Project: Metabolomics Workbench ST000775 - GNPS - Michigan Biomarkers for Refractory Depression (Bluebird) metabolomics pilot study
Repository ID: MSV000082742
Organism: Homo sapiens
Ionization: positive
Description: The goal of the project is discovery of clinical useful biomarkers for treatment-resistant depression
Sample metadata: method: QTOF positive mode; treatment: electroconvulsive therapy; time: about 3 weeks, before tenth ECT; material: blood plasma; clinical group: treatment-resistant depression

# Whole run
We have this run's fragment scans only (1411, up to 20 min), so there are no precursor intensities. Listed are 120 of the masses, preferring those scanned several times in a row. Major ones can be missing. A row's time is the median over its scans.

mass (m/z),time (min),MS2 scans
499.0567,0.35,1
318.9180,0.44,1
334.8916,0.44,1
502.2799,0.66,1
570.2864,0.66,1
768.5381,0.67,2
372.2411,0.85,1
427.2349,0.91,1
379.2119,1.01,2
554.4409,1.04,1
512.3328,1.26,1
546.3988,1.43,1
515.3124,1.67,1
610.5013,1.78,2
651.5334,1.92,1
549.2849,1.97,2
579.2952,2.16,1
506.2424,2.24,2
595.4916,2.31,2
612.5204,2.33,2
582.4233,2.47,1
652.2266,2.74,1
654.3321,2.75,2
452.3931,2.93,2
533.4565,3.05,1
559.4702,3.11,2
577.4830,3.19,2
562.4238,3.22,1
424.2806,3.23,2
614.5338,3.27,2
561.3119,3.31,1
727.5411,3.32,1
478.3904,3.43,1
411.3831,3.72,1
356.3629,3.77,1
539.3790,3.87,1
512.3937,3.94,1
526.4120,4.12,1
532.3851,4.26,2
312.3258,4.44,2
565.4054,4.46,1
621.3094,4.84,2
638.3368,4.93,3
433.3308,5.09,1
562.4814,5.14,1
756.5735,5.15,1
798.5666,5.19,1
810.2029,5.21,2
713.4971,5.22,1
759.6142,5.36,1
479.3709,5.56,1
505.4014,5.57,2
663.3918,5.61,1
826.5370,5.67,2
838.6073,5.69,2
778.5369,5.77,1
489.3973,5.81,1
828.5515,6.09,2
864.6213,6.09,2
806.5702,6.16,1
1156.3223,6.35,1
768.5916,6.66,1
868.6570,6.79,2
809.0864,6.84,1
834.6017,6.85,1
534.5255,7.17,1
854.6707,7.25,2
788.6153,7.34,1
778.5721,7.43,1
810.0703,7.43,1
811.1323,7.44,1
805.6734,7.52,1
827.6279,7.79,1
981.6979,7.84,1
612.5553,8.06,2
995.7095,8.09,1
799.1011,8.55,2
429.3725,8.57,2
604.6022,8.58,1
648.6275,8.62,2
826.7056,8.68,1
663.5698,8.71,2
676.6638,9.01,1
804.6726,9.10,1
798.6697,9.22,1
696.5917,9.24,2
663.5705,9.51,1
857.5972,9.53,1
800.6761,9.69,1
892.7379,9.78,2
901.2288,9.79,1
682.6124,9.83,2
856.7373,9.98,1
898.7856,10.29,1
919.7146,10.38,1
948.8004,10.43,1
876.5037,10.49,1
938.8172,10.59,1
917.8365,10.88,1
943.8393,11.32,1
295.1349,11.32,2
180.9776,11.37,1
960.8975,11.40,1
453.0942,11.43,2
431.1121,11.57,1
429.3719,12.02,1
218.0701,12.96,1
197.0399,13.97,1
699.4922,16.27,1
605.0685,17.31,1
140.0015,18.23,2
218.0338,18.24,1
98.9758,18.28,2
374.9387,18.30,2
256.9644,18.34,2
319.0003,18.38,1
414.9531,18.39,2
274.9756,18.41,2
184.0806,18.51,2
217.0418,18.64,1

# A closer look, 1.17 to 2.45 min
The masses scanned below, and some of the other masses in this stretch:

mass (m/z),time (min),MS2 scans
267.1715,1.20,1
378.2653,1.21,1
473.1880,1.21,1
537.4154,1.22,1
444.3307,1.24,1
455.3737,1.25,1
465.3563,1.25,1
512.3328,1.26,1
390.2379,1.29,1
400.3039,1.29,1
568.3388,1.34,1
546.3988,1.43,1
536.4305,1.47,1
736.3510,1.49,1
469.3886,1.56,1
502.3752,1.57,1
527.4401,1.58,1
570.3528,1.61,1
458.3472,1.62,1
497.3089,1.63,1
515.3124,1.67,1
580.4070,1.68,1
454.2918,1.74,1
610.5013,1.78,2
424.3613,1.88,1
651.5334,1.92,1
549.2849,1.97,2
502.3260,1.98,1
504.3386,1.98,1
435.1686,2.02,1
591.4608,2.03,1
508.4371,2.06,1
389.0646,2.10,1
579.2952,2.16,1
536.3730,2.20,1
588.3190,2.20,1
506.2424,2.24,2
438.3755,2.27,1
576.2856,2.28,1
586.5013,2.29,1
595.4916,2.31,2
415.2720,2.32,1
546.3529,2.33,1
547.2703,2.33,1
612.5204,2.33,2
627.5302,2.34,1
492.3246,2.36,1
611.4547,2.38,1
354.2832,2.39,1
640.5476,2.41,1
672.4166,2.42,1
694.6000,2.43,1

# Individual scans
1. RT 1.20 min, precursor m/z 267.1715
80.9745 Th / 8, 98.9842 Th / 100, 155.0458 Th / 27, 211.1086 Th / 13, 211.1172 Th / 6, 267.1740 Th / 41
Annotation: C12H27O4P, seen as [M+H]+; assigned to Tributyl phosphate, CCCCOP(=O)(OCCCC)OCCCC. (p = 0.92). Likely class: Organic phosphoric acids and derivatives.
Peak assignments:
267.1740: precursor
211.1086: C8H20O4P+ (piece *OP(=O)(OCCCC)OCCCC)
98.9842: H4O4P+
80.9745: H2O3P+
Ranked candidates for C12H27O4P [M+H]+:
Tributyl phosphate, CCCCOP(=O)(OCCCC)OCCCC (92%)
other (8%)

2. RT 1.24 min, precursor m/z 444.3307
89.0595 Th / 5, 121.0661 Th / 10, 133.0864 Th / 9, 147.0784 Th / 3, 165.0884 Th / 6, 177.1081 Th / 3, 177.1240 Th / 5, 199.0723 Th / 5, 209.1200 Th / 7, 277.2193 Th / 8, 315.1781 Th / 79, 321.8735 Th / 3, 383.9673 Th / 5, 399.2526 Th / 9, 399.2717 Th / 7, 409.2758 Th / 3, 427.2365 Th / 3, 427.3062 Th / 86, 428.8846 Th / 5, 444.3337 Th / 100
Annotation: The ion is C24H46NO6+. This scan alone may not settle the call.

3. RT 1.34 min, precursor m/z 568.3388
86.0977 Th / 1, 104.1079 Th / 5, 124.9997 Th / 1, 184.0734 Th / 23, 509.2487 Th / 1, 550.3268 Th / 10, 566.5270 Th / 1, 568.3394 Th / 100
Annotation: Fragments are those of a lysophosphatidylcholine. Mass fits LPC 22:6, C30H50NO7P, as [M+H]+.
Peak assignments:
568.3394: precursor
184.0734: C5H15NO4P+
124.9997: C2H6O4P+
104.1079: C5H14NO+

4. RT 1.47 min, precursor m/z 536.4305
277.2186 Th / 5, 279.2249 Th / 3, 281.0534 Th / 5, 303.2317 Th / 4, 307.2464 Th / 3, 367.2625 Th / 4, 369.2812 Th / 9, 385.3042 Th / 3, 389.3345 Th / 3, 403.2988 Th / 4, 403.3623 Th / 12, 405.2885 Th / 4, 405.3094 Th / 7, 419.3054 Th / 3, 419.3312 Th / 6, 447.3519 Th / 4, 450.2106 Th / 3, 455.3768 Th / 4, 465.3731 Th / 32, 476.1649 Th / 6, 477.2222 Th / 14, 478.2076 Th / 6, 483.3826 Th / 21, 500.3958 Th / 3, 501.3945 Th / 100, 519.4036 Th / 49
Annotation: Ion C32H58NO5+, likely [M+NH4]+ of C32H54O5; structure open. (p = 0.74).
Peak assignments:
519.4036: C32H55O5+ loss of NH3
501.3945: C32H53O4+ loss of H2O + NH3
483.3826: C32H51O3+ loss of 2 H2O + NH3
465.3731: C32H49O2+
419.3312: C30H43O+
303.2317: C20H31O2+

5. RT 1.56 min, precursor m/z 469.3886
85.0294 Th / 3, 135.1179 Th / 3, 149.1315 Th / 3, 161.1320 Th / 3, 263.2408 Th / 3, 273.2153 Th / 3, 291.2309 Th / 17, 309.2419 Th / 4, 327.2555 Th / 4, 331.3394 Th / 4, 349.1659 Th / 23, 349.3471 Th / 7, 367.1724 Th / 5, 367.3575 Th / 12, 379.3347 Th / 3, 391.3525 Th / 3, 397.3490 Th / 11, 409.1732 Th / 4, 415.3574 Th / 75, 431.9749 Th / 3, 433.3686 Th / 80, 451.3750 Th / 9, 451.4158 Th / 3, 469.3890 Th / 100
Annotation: Ion C28H53O5+, likely [M+H]+ of C28H52O5; structure open. (p = 0.86).
Peak assignments:
469.3890: precursor
433.3686: C28H49O3+ loss of 2 H2O
415.3574: C28H47O2+ loss of 3 H2O
397.3490: C28H45O+
367.3575: C24H47O2+
349.3471: C24H45O+
327.2555: C19H35O4+
309.2419: C19H33O3+

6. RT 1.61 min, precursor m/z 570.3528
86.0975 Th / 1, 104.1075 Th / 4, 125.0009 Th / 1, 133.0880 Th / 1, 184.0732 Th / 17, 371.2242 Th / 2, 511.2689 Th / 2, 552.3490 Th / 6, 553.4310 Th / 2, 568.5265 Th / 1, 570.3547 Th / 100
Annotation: Level 3: LPC 22:5 | C30H52NO7P | [M+H]+.
Peak assignments:
570.3547: precursor
552.3490: C30H51NO6P+ loss of H2O
371.2242: C19H34NO4P+•
184.0732: C5H15NO4P+
125.0009: C2H6O4P+
104.1075: C5H14NO+
86.0975: C5H12N+

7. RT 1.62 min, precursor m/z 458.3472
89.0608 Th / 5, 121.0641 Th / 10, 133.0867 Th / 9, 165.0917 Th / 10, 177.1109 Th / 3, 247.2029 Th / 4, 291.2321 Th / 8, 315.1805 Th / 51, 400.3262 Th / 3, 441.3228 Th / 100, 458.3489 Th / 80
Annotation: Ion C25H48NO6+, likely [M+NH4]+ of C25H44O6; structure open. (p = 0.99). Likely class: Benzene and substituted derivatives.
Peak assignments:
458.3489: precursor
441.3228: C25H45O6+ loss of NH3
315.1805: C16H27O6+
165.0917: C10H13O2+
121.0641: C8H9O+
Ranked candidates for C25H44O6 [M+NH4]+:
CCCCCCC(C)(C)c1ccc(OCCOCCOCCOCCOCCO)cc1 (50%)
CCCCCCCCCc1ccc(OCCOCCOCCOCCOCCO)cc1 (6%)
CCC(C)CCC(CC)c1ccc(OCCOCCOCCOCCOCCO)cc1 (4%)
CCCCCC(C)(CC)c1ccc(OCCOCCOCCOCCOCCO)cc1 (4%)
other (36%)

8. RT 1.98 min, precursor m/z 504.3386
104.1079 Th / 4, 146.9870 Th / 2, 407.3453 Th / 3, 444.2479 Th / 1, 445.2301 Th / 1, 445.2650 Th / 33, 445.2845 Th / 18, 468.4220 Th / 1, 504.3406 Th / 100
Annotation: Precursor loses C3H9N to 445.2650. Low-mass fragments fit 104.1079 C5H14NO+.

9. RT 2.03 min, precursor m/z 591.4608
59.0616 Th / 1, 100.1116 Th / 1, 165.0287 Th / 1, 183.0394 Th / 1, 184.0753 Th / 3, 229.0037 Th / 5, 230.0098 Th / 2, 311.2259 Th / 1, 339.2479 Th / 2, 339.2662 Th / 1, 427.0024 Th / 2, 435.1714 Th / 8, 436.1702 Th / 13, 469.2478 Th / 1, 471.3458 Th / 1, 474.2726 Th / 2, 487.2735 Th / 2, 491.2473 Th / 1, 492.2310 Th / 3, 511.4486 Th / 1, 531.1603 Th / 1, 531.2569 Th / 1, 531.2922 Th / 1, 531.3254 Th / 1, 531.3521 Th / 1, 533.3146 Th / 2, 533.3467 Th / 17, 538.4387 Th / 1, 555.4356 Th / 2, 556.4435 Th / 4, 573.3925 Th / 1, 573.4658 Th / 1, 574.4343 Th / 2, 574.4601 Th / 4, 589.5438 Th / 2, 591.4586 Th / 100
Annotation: Precursor loses NH3 to 574.4343. Low-mass fragments fit 100.1116 C6H14N+.

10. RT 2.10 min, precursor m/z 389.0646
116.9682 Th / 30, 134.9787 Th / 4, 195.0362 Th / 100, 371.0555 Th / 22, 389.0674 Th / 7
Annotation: The ion at 195.0362 would be the monomer if this is a proton-bound dimer. Precursor loses H2O to 371.0555.

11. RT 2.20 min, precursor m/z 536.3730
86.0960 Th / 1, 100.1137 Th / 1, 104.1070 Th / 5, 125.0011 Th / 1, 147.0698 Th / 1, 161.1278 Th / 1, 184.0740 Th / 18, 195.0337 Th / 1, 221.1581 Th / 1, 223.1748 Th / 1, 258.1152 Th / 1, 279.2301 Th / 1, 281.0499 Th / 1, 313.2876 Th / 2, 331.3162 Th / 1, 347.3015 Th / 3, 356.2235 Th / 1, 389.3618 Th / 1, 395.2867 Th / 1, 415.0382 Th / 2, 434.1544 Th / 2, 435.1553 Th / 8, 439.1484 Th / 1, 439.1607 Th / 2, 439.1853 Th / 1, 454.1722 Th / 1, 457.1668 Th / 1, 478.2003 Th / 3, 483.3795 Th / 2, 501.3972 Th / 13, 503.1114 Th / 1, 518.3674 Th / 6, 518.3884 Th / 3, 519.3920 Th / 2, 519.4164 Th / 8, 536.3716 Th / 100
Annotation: lysophosphatidylcholine; LPC 19:1; C27H54NO7P; [M+H]+.
Peak assignments:
536.3716: precursor
389.3618: C23H49O4+
184.0740: C5H15NO4P+
104.1070: C5H14NO+
86.0960: C5H12N+

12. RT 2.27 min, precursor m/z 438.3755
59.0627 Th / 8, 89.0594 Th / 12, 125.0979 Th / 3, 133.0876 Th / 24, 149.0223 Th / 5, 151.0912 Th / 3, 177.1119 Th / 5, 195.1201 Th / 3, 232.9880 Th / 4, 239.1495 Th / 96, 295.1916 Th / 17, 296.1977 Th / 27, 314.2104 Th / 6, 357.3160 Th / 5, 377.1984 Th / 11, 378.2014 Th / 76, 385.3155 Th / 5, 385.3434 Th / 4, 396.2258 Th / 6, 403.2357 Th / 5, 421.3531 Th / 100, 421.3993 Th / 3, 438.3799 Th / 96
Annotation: Ion C23H52NO6+, likely [M+NH4]+ of C23H48O6; structure open. (p = 0.97).
Peak assignments:
438.3799: precursor
421.3531: C23H49O6+ loss of NH3
239.1495: C10H23O6+
Ranked candidates for C23H48O6 [M+NH4]+:
2-[2-[2-[2-(2-tridecoxyethoxy)ethoxy]ethoxy]ethoxy]ethanol, CCCCCCCCCCCCCOCCOCCOCCOCCOCCO (40%)
other (60%)

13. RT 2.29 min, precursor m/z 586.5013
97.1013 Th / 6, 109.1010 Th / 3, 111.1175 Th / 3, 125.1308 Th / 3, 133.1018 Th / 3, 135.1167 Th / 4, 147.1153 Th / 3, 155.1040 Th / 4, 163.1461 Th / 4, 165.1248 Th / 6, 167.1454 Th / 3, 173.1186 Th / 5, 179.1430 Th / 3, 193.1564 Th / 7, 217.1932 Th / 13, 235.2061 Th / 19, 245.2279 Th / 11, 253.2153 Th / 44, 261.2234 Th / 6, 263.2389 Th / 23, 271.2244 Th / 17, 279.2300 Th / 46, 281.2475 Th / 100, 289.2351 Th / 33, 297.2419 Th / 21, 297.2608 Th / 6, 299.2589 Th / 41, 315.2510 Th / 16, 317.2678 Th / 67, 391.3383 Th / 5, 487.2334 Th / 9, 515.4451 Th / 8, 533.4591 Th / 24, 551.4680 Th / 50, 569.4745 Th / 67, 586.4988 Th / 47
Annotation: Ion C34H68NO6+, likely [M+NH4]+ of C34H64O6; structure open. (p = 0.95).
Peak assignments:
586.4988: precursor
551.4680: C34H63O5+ loss of H2O + NH3
533.4591: C34H61O4+ loss of 2 H2O + NH3
515.4451: C34H59O3+
317.2678: C18H37O4+
299.2589: C18H35O3+
297.2419: C18H33O3+
281.2475: C18H33O2+
263.2389: C18H31O+
253.2153: C16H29O2+
245.2279: C18H29+
235.2061: C16H27O+
173.1186: C9H17O3+
97.1013: C7H13+

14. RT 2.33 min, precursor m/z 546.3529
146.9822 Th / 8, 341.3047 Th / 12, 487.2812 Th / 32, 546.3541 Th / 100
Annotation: Tentative: LPC 18:0 (C26H54NO7P, [M+Na]+).
Peak assignments:
546.3541: precursor
487.2812: C23H45NaO7P+ loss of C3H9N
341.3047: C21H41O3+
146.9822: C2H5NaO4P+

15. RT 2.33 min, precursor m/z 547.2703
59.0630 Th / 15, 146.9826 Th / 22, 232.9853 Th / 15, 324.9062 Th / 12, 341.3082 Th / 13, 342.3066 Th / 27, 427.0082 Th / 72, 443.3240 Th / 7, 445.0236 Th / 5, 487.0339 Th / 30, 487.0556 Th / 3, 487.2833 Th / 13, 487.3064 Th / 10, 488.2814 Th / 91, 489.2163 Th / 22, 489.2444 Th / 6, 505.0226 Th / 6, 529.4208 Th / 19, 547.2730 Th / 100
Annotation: Tentative composition C25H45N2O7P2+. Another ion of the same compound would help confirm this.

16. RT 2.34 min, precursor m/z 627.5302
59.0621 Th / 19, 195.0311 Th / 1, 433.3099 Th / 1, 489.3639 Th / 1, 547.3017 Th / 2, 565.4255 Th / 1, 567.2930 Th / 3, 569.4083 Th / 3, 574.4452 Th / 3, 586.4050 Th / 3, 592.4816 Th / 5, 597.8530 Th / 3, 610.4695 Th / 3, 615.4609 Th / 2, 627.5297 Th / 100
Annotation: The ion is C36H71N2O6+. Another ion of the same compound would help confirm this.

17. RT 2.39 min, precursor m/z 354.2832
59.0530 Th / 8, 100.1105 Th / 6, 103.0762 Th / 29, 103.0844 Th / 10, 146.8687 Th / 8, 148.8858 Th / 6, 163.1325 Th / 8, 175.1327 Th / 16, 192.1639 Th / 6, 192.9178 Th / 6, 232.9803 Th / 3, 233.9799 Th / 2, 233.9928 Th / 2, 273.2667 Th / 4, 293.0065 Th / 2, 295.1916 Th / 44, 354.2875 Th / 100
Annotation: Low-mass fragments fit 163.1325 C8H19O3+, 103.0762 C5H11O2+.

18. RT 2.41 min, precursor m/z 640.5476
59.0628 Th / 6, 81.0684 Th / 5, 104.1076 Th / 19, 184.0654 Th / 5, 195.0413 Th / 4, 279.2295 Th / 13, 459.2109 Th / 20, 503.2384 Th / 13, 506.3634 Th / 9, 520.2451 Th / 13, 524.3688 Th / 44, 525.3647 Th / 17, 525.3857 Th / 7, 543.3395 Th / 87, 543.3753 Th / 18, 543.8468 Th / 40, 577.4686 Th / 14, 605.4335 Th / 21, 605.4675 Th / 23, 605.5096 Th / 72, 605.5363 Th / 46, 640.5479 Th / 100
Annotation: Precursor loses H2O + NH3 to 605.5096. Low-mass fragments fit 104.1076 C5H14NO+. Often a marker: 104.1076 (choline); isomers are possible.

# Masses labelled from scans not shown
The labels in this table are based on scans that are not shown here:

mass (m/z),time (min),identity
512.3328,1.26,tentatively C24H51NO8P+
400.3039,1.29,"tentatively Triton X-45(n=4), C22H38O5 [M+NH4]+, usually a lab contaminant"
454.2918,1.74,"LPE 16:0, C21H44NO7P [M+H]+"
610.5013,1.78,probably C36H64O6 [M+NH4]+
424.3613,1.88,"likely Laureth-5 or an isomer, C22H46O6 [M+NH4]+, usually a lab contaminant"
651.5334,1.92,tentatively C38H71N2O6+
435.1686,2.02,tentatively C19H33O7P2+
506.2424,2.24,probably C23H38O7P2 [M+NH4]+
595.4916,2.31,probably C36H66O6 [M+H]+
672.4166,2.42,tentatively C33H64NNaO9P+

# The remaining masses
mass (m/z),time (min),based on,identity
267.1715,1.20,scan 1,"Tributyl phosphate, C12H27O4P [M+H]+, usually a lab contaminant"
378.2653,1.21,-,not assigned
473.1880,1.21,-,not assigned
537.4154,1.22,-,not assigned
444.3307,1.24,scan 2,probably C24H46NO6+
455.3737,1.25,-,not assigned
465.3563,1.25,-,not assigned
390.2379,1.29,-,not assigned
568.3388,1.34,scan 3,"LPC 22:6, C30H50NO7P [M+H]+"
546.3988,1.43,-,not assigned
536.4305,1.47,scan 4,probably C32H54O5 [M+NH4]+
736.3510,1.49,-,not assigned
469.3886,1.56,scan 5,probably C28H52O5 [M+H]+
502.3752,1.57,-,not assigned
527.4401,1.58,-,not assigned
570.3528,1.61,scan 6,"LPC 22:5, C30H52NO7P [M+H]+"
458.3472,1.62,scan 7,probably C25H44O6 [M+NH4]+
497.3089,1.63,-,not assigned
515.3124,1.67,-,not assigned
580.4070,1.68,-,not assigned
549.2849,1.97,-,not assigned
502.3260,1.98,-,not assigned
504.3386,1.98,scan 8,not assigned
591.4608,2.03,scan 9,not assigned
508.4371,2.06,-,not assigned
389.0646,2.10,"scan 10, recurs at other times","not assigned (perhaps background, or a peak's tail)"
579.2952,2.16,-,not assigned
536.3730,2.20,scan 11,"LPC 19:1, C27H54NO7P [M+H]+"
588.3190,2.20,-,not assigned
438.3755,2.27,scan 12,probably C23H48O6 [M+NH4]+
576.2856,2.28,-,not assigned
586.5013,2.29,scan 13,probably C34H64O6 [M+NH4]+
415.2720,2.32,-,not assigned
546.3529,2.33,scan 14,"tentatively LPC 18:0 or an isomer, C26H54NO7P [M+Na]+"
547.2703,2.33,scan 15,tentatively C25H45N2O7P2+
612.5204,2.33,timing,probably [M+NH4]+ of the molecule that gives 595.4916 (C36H66O6)
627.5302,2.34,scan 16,probably C36H71N2O6+
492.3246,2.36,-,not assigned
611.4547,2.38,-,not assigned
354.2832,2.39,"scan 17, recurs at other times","not assigned (perhaps background, or a peak's tail)"
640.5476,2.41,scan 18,not assigned
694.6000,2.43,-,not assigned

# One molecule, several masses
- At 2.31 min, 2 masses probably come from one molecule, C36H66O6: 595.4916 [M+H]+ and 612.5204 [M+NH4]+.